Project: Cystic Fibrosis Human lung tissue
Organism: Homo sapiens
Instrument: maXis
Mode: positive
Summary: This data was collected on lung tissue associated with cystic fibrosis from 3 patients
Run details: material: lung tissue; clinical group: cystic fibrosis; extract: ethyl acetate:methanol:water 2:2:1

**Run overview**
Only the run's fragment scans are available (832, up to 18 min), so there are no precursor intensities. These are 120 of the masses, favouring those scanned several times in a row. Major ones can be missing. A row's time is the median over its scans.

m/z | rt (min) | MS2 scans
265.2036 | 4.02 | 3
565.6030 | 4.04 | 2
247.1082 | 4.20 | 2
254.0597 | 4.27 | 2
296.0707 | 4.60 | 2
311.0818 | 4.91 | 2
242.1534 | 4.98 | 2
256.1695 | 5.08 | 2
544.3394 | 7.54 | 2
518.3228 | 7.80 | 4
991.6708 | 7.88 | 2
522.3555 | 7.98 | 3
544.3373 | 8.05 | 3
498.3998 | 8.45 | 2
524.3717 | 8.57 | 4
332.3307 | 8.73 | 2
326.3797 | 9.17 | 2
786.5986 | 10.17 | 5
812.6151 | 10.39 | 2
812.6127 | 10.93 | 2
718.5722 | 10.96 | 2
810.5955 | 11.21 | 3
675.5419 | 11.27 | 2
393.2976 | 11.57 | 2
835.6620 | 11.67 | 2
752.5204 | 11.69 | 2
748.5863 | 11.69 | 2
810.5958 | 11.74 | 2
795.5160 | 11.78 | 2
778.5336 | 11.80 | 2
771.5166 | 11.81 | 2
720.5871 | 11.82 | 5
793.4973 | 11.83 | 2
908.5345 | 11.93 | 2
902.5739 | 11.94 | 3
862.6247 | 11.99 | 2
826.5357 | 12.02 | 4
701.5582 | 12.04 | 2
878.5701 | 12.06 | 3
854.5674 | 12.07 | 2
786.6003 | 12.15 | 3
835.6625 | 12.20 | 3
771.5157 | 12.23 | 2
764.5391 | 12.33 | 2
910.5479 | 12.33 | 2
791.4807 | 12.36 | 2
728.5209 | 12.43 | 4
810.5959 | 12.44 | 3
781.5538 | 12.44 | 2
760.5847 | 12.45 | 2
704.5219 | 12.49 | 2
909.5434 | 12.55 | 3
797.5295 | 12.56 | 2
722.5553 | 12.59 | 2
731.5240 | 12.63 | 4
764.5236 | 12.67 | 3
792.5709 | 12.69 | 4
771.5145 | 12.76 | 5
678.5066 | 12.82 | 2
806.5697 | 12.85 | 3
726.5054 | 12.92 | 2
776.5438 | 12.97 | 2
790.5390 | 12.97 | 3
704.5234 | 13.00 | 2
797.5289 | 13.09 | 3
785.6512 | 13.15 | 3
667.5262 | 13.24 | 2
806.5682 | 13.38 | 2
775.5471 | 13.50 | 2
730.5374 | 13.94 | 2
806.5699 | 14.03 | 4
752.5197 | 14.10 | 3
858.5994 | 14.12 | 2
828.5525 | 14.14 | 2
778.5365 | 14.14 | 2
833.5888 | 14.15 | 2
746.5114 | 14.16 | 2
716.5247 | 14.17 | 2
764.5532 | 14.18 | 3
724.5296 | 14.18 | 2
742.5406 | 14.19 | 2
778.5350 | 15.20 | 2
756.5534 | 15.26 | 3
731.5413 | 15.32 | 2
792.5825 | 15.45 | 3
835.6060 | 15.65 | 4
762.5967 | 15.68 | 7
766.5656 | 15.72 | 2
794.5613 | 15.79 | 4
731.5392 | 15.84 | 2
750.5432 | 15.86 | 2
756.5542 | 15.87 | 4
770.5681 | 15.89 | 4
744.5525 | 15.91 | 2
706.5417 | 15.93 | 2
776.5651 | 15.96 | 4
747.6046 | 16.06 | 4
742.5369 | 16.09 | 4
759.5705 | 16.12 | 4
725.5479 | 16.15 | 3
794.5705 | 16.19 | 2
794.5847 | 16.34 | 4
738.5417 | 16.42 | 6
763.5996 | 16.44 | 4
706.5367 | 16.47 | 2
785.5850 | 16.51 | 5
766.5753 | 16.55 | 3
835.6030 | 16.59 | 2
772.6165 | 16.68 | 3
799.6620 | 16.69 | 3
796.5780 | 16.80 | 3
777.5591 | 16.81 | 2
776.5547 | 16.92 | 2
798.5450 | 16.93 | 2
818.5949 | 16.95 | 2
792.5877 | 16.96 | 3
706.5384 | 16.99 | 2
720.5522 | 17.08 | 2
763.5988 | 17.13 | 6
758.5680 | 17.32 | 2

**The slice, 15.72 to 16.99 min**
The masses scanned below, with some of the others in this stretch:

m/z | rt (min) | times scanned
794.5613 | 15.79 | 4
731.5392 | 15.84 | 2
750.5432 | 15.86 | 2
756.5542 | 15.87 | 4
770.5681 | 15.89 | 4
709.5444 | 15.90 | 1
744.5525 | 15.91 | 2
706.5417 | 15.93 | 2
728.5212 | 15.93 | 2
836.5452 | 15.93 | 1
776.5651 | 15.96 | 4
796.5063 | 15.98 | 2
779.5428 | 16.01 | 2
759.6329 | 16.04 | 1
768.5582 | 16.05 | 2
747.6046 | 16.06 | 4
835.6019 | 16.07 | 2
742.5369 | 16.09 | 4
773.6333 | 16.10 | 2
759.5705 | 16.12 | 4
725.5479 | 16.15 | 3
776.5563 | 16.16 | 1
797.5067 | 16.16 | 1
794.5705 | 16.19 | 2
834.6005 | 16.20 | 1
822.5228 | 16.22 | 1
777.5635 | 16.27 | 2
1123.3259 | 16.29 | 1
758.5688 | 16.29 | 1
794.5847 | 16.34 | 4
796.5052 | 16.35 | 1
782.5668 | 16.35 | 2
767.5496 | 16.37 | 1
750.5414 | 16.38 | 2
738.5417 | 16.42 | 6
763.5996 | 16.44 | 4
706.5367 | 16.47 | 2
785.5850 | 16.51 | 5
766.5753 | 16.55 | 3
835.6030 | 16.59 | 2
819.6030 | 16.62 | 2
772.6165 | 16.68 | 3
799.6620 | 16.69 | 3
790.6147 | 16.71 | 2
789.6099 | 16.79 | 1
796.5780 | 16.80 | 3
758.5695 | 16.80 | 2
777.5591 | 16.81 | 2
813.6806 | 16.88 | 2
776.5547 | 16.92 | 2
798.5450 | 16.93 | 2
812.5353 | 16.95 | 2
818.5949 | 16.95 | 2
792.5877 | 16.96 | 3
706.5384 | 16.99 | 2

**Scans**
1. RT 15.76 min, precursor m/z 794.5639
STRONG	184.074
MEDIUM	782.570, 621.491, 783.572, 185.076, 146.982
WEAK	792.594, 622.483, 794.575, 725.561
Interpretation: Likely formula C45H80NO8P ([M+H]+, ion C45H81NO8P+). Likely class: Glycerophospholipids. This scan alone may not settle the call.
Assigned peaks: 794.575: C45H81NO8P+ (precursor) | 622.483: C33H69NO7P+ | 621.491: C34H70O7P+

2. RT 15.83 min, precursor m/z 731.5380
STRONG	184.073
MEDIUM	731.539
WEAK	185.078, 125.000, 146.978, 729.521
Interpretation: Tentative composition C39H76N2O8P+.

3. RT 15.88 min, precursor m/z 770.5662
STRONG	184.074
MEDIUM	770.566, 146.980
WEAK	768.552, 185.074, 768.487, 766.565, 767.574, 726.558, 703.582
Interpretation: Likely formula C43H80NO8P ([M+H]+, ion C43H81NO8P+). Likely class: Glycerophospholipids.

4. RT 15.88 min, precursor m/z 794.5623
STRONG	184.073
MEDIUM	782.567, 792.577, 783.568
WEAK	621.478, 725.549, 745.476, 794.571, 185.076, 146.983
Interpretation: Tentative composition C45H81NO8P+.
Assigned peaks: 794.571: C45H81NO8P+ (precursor) | 725.549: C42H78O7P+

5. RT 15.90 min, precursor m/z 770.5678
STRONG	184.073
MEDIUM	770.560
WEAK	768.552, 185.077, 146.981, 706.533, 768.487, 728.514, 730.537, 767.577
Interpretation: Likely formula C43H80NO8P ([M+H]+, ion C43H81NO8P+).
Assigned peaks: 770.560: C43H81NO8P+ (precursor) | 730.537: C40H77NO8P+ | 706.533: C38H77NO8P+

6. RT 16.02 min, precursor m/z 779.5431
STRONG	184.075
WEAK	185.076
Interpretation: Probably PC 36:6, C44H76NO8P, as [M+H]+. What was isolated is the M+1 isotope of that ion.

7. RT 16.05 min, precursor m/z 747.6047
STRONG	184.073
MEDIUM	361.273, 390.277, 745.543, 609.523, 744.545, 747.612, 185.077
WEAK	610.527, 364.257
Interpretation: Tentative composition C41H84N2O7P+.

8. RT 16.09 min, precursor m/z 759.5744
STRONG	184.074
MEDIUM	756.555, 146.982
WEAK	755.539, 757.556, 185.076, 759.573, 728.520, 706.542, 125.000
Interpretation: Probably PC 34:2, C42H80NO8P, as [M+H]+. What was isolated is the M+1 isotope of that ion.

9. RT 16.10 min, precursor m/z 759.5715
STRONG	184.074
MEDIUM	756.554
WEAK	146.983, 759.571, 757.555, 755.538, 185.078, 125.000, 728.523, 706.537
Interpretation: Probably PC 34:2, C42H80NO8P, as [M+H]+. What was isolated is the M+1 isotope of that ion.

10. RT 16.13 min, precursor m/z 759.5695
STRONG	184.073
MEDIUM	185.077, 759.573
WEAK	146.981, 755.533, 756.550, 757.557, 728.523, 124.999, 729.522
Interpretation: Probably PC 34:2, C42H80NO8P, as [M+H]+. What was isolated is the M+1 isotope of that ion.

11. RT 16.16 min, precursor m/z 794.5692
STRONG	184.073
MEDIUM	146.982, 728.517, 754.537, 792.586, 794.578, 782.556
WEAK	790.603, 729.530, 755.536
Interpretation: Likely formula C45H80NO8P ([M+H]+, ion C45H81NO8P+).
Assigned peaks: 794.578: C45H81NO8P+ (precursor) | 754.537: C42H77NO8P+ | 728.517: C40H75NO8P+

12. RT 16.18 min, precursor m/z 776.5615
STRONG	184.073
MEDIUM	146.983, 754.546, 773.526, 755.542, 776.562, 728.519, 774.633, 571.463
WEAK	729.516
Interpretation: Tentative composition C45H79NO7P+.
Assigned peaks: 776.562: C45H79NO7P+ (precursor) | 729.516: C44H74O6P+

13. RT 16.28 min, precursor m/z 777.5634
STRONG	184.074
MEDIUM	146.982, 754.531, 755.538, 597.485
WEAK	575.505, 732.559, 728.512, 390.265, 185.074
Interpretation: Tentative composition C45H79NO7P+.

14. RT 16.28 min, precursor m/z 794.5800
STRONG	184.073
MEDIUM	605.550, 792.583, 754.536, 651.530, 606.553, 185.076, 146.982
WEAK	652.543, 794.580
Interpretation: Tentatively the lipid PC 34:1;O2 (C42H82NO10P, [M+H]+). What was isolated is the M+2 isotope of that ion.

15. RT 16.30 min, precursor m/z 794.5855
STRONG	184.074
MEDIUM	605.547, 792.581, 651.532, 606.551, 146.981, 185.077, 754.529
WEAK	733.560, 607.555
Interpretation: Tentatively the lipid PC 34:1;O2 (C42H82NO10P, [M+H]+). What was isolated is the M+2 isotope of that ion.

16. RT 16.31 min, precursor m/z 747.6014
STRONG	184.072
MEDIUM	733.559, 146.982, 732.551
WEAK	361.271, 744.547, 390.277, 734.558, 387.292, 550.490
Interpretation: Likely formula C41H83N2O7P ([M+H]+, ion C41H84N2O7P+).
Assigned peaks: 550.490: C31H69NO4P+

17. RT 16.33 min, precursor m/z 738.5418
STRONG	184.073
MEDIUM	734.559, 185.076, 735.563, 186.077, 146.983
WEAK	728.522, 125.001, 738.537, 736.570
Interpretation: Tentative composition C42H77NO7P+.

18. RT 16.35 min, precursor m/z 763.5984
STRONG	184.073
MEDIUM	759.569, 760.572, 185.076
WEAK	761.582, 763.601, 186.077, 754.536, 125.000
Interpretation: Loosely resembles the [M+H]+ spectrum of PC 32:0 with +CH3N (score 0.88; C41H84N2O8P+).

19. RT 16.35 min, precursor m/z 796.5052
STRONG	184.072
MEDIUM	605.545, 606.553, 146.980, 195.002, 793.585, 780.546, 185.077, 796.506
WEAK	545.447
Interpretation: Tentative composition C41H76NNaO10P+. This ion alone may not settle the call.
Assigned peaks: 796.506: C41H76NNaO10P+ (precursor) | 606.553: C40H73NNaO+ | 195.002: C3H9NaO6P+

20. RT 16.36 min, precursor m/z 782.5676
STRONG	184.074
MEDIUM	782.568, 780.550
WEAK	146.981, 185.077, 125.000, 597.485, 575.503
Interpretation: Tentative composition C44H81NO8P+. Likely class: Glycerophospholipids.

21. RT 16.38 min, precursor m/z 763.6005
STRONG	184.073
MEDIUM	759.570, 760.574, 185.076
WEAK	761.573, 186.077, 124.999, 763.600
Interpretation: Tentatively the lipid PC 34:0 (C42H84NO8P, [M+H]+). What was isolated is the M+1 isotope of that ion.

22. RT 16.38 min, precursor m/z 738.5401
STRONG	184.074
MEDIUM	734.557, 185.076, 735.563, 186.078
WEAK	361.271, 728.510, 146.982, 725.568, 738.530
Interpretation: Tentative composition C42H77NO7P+.

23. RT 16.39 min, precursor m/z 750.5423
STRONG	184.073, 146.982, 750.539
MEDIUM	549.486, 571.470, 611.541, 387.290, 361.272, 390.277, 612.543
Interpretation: Tentative composition C43H77NO7P+. This scan alone may not settle the call.
Assigned peaks: 750.539: C43H77NO7P+ (precursor) | 611.541: C41H71O3+ | 571.470: C37H63O4+ | 549.486: C35H65O4+ | 387.290: C25H39O3+ | 361.272: C23H37O3+

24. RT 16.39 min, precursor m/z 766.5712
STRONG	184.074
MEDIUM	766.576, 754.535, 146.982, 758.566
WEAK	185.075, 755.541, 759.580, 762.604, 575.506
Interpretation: Tentative composition C44H81NO7P+. Likely class: Glycerophospholipids. This scan alone may not settle the call.
Assigned peaks: 766.576: C44H81NO7P+ (precursor) | 575.506: C37H67O4+

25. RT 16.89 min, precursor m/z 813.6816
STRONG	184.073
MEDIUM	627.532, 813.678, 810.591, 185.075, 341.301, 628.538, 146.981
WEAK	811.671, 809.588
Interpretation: Likely formula C47H93N2O6P ([M+H]+, ion C47H94N2O6P+). Likely class: Sphingolipids.

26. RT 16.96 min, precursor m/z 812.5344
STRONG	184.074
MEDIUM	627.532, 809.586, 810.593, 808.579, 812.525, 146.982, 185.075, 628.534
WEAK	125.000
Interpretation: Tentative composition C42H80NNaO10P+. This ion alone may not settle the call.

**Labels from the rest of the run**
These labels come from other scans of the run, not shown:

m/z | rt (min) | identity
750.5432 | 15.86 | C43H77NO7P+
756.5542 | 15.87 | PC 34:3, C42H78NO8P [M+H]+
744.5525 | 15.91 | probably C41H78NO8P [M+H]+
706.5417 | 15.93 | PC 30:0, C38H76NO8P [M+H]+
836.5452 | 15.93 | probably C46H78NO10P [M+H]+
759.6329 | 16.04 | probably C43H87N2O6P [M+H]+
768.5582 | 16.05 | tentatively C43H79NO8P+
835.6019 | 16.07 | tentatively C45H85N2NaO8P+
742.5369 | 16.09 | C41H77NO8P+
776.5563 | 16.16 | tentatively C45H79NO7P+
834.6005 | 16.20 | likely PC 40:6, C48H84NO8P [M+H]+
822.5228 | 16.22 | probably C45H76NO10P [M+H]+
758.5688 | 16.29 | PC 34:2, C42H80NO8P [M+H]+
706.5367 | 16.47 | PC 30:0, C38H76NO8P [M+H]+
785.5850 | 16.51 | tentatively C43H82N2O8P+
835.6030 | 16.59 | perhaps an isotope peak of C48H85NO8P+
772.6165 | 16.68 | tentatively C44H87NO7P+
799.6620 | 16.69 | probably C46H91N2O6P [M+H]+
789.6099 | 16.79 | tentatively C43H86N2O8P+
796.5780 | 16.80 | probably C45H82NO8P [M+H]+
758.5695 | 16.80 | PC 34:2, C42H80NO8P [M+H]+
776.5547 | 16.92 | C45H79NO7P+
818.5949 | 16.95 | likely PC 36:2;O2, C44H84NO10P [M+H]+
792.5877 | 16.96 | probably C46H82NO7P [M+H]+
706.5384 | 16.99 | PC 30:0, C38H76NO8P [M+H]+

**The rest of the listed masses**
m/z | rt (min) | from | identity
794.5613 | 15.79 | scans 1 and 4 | probably C45H80NO8P [M+H]+
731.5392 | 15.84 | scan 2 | tentatively C39H76N2O8P+
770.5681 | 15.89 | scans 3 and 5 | probably C43H80NO8P [M+H]+
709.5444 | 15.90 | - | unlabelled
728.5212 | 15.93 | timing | probably [M+Na]+ of the molecule that gives 706.5417 (PC 30:0)
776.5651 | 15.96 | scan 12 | tentatively C45H79NO7P+
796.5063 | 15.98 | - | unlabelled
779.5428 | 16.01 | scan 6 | perhaps an isotope peak of C44H77NO8P+
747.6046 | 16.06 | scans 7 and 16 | probably C41H83N2O7P [M+H]+
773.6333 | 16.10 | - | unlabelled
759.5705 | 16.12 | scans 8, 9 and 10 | perhaps an isotope peak of C42H81NO8P+
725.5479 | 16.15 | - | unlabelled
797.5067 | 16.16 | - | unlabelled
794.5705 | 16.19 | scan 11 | probably C45H80NO8P [M+H]+
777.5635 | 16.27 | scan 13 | perhaps an isotope peak of C45H79NO7P+
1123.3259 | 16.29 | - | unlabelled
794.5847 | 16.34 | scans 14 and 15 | perhaps an isotope peak of C42H83NO10P+
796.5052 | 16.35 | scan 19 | tentatively C41H76NNaO10P+
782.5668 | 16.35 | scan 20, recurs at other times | tentatively C44H81NO8P+ (perhaps background, or a peak's tail)
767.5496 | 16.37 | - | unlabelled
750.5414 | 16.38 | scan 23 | tentatively C43H77NO7P+
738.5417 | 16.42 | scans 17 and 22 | tentatively C42H77NO7P+
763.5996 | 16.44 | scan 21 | perhaps an isotope peak of C42H85NO8P+
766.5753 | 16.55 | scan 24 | tentatively C44H81NO7P+
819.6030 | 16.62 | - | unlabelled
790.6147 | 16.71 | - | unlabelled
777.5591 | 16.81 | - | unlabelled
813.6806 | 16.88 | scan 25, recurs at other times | probably C47H93N2O6P [M+H]+ (perhaps background, or a peak's tail)
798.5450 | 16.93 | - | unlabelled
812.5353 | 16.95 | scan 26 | tentatively C42H80NNaO10P+

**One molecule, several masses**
- At 15.93 min, 2 masses probably come from one molecule, PC 30:0 (C38H76NO8P): 706.5417 [M+H]+ and 728.5212 [M+Na]+.